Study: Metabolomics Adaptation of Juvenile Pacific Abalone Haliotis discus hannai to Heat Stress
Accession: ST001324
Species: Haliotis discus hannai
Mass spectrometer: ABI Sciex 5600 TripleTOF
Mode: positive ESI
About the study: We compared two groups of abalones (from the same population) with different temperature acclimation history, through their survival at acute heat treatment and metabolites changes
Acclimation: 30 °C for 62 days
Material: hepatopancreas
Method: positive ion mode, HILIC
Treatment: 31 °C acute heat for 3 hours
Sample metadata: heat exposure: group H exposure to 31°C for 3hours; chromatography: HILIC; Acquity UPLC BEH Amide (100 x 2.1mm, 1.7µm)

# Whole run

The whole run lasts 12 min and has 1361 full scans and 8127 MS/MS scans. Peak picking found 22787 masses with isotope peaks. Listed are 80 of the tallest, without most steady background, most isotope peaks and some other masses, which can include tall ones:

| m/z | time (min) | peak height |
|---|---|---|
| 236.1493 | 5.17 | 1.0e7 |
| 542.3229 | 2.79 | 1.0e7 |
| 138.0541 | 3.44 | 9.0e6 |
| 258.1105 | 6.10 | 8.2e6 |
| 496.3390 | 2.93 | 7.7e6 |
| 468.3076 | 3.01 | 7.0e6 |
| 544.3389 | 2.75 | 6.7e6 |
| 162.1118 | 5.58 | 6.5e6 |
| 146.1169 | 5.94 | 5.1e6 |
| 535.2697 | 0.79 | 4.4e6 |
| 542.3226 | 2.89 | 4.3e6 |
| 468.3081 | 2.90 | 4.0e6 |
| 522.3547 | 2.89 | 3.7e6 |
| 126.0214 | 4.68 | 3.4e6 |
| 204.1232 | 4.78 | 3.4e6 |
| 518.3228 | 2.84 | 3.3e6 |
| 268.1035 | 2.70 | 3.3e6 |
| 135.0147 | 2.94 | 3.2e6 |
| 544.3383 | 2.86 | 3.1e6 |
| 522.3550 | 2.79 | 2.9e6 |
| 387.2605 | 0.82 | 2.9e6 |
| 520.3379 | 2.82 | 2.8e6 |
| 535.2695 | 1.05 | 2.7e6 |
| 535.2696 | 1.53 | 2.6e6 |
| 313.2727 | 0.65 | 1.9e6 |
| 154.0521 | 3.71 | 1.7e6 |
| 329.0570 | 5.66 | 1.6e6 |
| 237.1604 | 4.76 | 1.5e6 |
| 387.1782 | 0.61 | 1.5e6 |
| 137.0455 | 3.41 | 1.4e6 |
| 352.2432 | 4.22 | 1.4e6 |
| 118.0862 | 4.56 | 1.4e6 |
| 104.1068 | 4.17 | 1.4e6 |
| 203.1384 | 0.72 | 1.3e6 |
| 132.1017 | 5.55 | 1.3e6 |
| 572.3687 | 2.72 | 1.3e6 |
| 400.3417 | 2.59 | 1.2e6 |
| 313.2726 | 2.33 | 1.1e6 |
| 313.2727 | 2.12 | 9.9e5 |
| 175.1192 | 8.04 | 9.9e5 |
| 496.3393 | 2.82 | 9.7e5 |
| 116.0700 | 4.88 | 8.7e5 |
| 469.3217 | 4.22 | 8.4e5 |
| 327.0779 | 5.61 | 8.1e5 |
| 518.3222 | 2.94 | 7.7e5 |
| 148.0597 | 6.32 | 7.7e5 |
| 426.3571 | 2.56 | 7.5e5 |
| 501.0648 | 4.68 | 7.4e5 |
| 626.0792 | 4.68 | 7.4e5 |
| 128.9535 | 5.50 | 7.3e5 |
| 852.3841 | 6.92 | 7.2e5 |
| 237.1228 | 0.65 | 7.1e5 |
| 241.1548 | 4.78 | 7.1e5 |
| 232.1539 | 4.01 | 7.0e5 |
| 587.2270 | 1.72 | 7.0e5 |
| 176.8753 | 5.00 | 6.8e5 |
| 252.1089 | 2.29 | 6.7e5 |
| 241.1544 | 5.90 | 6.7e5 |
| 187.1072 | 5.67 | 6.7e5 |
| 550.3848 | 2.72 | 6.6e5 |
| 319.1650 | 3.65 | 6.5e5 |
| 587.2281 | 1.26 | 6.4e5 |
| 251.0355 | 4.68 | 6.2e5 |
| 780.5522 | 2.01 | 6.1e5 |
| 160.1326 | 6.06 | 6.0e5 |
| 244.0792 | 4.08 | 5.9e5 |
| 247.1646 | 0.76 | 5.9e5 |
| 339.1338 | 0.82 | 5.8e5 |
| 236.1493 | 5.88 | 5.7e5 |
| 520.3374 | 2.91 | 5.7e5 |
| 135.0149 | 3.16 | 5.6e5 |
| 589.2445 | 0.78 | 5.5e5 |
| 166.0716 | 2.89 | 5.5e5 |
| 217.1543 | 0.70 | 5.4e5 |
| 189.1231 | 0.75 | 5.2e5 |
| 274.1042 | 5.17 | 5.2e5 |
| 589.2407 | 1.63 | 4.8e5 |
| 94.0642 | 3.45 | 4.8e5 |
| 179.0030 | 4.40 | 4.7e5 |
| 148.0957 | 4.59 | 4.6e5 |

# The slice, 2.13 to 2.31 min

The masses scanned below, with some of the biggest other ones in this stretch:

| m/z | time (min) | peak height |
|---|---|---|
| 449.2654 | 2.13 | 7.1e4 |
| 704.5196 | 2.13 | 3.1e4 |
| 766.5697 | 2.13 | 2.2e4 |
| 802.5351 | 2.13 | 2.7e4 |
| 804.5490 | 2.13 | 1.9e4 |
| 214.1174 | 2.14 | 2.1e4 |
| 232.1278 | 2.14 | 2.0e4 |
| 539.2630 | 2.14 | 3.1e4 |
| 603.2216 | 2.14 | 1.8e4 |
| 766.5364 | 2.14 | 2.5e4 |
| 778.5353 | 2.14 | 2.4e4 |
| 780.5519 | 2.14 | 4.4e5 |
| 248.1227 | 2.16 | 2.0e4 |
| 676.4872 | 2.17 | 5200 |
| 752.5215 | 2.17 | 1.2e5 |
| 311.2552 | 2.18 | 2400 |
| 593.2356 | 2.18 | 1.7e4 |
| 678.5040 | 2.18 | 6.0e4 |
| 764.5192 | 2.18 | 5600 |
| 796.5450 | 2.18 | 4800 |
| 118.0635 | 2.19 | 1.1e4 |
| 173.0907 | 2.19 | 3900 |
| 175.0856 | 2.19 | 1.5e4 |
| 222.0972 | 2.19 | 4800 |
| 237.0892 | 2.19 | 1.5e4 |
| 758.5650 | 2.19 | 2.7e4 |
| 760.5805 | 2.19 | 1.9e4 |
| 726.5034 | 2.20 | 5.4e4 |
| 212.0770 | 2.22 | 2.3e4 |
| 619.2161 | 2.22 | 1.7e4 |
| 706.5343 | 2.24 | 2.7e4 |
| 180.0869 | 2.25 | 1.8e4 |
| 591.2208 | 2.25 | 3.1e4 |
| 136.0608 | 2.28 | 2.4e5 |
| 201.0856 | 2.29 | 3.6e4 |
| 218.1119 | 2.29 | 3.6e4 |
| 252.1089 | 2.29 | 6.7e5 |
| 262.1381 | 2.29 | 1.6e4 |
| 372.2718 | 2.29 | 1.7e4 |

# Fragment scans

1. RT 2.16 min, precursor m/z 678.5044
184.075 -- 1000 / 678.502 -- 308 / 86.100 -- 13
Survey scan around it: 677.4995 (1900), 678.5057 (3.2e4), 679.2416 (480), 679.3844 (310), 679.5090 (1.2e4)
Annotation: Ion C36H73NO8P+, likely [M+H]+ of C36H72NO8P; structure open. Confidence 1.00. Likely class: Glycerophospholipids.
Fragment ions:
184.075 C5H15NO4P+

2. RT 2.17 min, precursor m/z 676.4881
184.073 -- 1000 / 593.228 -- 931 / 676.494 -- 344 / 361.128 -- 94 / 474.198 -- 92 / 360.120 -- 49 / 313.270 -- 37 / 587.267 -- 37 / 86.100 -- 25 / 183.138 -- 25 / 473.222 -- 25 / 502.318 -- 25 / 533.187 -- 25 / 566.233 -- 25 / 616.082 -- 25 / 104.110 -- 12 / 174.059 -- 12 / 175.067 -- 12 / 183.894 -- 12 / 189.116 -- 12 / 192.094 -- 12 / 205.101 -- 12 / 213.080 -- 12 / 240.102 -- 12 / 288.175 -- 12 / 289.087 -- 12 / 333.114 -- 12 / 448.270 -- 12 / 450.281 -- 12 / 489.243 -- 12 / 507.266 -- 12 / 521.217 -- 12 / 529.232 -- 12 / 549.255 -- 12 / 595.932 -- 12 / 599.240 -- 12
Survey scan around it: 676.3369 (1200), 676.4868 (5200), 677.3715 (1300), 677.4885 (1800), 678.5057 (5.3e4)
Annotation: [M+H]+ of PC 28:1, C36H70NO8P (rule-based lipid annotation).
Fragment ions:
676.494 precursor
184.073 C5H15NO4P+

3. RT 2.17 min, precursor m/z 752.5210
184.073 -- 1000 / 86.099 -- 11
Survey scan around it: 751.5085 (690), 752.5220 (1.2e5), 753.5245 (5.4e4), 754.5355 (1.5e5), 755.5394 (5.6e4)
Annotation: Best ion formula, uncertain: C40H76NNaO8P+. Another ion of the same compound would help confirm this. Confidence 0.86.

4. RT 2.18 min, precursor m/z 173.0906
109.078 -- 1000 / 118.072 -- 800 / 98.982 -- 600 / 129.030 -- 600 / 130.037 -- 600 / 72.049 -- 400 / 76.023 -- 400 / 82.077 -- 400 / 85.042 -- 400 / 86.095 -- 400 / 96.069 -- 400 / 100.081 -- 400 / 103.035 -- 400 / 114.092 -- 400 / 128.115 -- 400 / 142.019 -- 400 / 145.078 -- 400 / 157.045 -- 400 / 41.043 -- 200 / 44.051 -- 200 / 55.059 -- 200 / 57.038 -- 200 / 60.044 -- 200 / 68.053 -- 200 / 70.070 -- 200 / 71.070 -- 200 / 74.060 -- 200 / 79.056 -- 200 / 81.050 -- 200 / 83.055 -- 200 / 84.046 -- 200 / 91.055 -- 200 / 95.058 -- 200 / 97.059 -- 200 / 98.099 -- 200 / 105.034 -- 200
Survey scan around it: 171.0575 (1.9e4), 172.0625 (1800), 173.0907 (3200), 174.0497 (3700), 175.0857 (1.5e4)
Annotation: Small ions: 98.099 C6H12N+, 74.060 C3H8NO+, 60.044 C2H6NO+, 44.051 C2H6N+.

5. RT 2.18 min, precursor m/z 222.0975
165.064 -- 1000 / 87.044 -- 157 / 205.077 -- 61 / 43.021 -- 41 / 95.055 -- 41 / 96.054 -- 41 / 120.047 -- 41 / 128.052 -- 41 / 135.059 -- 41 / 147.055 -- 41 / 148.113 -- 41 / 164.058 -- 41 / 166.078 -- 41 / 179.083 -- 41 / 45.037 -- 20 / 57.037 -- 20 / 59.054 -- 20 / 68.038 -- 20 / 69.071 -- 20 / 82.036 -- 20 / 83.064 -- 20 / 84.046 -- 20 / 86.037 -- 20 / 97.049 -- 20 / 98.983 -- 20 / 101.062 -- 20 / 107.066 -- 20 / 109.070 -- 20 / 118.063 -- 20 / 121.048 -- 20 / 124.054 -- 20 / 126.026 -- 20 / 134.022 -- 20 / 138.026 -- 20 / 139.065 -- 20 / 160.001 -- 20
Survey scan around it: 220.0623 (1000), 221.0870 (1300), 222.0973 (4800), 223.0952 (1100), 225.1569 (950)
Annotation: Best ion formula, uncertain: C9H12N5O2+.

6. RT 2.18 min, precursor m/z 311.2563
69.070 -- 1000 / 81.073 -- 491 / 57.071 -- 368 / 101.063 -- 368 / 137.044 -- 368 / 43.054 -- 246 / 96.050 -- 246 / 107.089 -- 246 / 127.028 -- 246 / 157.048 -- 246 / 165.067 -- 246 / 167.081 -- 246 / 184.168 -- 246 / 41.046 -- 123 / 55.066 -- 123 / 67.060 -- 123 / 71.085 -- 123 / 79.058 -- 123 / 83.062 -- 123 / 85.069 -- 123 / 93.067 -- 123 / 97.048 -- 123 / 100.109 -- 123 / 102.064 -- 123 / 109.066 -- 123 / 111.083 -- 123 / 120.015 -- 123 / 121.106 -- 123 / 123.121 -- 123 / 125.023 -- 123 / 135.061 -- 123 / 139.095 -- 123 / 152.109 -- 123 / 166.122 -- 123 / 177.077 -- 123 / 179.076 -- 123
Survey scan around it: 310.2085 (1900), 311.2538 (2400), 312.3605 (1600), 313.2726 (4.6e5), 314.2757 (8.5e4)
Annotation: Best ion formula, uncertain: C19H35O3+. Much of the strong signal is not assigned to this ion.

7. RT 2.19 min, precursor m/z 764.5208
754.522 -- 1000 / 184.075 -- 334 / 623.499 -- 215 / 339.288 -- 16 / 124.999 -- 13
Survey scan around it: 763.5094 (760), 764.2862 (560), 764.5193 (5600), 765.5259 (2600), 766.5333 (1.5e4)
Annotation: Composition C41H76NNaO8P+; not identified further. Another ion of the same compound would help confirm this. Much of the strong signal is not assigned to this ion.

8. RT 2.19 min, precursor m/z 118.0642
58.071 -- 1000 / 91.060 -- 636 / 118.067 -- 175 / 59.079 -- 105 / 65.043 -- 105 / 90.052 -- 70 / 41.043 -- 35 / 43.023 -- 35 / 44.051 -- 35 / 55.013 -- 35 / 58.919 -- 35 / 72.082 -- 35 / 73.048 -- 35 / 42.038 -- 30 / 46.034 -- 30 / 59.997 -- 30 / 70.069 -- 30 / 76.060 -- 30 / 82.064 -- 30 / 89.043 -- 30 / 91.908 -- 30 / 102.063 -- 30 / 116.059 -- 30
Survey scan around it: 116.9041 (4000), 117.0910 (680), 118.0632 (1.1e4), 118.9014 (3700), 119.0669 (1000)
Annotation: Best ion formula, uncertain: C8H8N+. May be an in-source fragment. Much of the strong signal is not assigned to this ion.

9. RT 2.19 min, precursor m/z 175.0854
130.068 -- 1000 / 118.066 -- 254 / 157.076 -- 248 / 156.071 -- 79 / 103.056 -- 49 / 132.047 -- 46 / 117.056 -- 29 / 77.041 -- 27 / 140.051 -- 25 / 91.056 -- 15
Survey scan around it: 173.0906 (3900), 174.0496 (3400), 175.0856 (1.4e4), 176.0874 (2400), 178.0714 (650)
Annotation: Ion C10H11N2O+, likely [M+H]+ of C10H10N2O; structure open. Much of the strong signal is not assigned to this ion.

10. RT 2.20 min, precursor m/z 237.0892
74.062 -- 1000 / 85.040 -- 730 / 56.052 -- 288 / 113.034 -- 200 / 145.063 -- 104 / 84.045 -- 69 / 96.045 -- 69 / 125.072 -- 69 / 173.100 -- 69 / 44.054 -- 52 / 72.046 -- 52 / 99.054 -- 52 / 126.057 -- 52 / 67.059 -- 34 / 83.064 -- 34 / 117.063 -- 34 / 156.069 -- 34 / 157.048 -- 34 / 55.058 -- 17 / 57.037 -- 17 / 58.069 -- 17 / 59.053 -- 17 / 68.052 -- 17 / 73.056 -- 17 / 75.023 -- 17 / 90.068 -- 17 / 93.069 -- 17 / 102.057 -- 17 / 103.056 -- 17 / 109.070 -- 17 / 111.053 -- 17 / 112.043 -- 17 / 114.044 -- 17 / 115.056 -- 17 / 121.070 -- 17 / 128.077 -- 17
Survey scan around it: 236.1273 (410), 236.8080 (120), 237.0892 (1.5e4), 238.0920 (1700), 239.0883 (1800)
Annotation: Best ion formula, uncertain: C8H17N2O4S+. The call may need more than this one scan. Much of the strong signal is not assigned to this ion.

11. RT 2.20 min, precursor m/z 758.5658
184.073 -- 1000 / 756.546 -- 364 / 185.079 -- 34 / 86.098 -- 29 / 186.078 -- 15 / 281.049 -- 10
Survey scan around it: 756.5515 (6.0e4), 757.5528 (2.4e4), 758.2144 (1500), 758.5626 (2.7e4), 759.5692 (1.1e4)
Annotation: Level 3: PC 34:2 | C42H80NO8P | [M+H]+.

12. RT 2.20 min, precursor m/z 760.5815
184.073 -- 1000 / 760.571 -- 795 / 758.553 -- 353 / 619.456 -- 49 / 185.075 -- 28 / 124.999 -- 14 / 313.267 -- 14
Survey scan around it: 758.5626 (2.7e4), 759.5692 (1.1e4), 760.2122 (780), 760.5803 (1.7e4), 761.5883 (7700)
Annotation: Lipid: PC 34:1 (C42H82NO8P, [M+H]+).

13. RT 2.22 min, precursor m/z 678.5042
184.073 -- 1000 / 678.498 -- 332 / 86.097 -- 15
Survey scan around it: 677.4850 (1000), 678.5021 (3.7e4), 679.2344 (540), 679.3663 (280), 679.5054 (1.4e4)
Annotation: Ion C36H73NO8P+, likely [M+H]+ of C36H72NO8P; structure open. Confidence 1.00. Likely class: Glycerophospholipids.
Fragment ions:
184.073 C5H15NO4P+

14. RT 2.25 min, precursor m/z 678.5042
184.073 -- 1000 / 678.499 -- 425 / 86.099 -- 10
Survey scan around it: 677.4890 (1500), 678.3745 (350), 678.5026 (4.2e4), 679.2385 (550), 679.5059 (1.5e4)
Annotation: Ion C36H73NO8P+, likely [M+H]+ of C36H72NO8P; structure open. Confidence 1.00. Likely class: Glycerophospholipids.
Fragment ions:
184.073 C5H15NO4P+

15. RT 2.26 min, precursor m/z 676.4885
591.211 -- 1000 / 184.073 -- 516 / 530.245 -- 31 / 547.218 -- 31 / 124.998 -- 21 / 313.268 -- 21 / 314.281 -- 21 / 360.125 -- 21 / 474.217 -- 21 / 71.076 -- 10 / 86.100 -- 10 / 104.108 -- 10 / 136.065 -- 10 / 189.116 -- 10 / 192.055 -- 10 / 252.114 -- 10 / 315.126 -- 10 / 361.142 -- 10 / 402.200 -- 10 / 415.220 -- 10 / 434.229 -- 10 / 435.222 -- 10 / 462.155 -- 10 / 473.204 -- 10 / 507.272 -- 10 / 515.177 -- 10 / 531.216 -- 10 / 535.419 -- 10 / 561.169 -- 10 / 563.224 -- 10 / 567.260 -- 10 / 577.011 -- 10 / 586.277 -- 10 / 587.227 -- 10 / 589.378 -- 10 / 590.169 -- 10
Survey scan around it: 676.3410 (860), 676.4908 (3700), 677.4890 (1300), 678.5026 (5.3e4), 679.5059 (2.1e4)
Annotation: phosphatidylcholine; PC 28:1; C36H70NO8P; [M+H]+.
Fragment ions:
184.073 C5H15NO4P+

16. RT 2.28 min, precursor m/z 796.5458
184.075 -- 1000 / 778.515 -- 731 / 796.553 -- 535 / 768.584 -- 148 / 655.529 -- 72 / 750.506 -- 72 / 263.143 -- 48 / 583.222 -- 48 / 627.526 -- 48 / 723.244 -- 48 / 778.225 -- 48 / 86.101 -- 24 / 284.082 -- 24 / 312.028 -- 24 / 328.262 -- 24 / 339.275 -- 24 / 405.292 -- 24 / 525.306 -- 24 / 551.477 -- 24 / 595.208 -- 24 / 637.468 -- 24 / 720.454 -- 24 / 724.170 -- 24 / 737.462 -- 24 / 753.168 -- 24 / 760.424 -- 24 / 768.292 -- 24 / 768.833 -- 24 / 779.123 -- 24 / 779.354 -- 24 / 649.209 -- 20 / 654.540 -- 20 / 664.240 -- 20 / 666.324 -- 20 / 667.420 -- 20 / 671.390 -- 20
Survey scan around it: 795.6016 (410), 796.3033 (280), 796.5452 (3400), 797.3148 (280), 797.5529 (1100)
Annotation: Best ion formula, uncertain: C44H79NO9P+. Confidence 0.58.
Fragment ions:
796.553 precursor
750.506 C42H73NO8P+ (loss of C2H6O)
184.075 C5H15NO4P+

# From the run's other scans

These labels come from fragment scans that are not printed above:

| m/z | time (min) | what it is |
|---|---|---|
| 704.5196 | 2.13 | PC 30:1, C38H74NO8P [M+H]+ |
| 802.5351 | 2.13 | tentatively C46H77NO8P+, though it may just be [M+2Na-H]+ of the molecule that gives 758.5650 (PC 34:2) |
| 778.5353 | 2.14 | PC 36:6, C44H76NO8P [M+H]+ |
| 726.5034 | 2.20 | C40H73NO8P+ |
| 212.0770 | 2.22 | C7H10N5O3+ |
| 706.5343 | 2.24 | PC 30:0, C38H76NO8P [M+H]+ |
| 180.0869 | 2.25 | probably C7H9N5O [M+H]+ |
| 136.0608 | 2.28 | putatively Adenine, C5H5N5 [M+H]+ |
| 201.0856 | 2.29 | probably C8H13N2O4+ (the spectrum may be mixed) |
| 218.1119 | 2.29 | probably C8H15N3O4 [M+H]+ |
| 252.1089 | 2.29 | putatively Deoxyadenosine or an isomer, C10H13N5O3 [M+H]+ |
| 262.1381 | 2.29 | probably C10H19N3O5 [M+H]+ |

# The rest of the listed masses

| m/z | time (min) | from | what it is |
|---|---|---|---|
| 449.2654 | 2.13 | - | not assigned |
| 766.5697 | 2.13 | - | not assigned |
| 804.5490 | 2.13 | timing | probably [M+2Na-H]+ of the molecule that gives 760.5805 (PC 34:1) |
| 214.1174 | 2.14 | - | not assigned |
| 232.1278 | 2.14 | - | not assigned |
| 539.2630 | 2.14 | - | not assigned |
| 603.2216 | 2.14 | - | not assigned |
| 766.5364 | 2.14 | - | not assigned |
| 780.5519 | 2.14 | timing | probably [M+Na]+ of the molecule that gives 758.5650 (PC 34:2) |
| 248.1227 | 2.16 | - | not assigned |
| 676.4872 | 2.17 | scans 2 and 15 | PC 28:1, C36H70NO8P [M+H]+ |
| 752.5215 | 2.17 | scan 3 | tentatively C40H76NNaO8P+ |
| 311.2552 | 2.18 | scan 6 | tentatively C19H35O3+ (the spectrum may be mixed) |
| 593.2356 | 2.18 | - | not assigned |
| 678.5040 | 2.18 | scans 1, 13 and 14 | probably C36H72NO8P [M+H]+ |
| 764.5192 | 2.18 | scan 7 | probably C41H76NNaO8P+ (the spectrum may be mixed) |
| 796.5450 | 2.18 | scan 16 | tentatively C44H79NO9P+ |
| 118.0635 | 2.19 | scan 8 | tentatively C8H8N+ (the spectrum may be mixed) |
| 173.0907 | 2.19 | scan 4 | not assigned |
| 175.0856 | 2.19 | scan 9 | probably C10H10N2O [M+H]+ (the spectrum may be mixed) |
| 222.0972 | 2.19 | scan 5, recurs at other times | tentatively C9H12N5O2+ (perhaps background, or a peak's tail) |
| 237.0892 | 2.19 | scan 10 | tentatively C8H17N2O4S+ (the spectrum may be mixed) |
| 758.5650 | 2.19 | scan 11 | PC 34:2, C42H80NO8P [M+H]+ |
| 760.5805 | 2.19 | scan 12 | PC 34:1, C42H82NO8P [M+H]+ |
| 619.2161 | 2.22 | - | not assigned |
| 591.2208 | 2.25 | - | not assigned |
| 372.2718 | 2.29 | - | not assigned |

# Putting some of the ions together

- At 2.19 min, 2 masses probably come from one molecule, PC 34:2 (C42H80NO8P): 758.5650 [M+H]+ and 780.5519 [M+Na]+.
- At 2.19 min, 2 masses probably come from one molecule, PC 34:1 (C42H82NO8P): 760.5805 [M+H]+ and 804.5490 [M+2Na-H]+.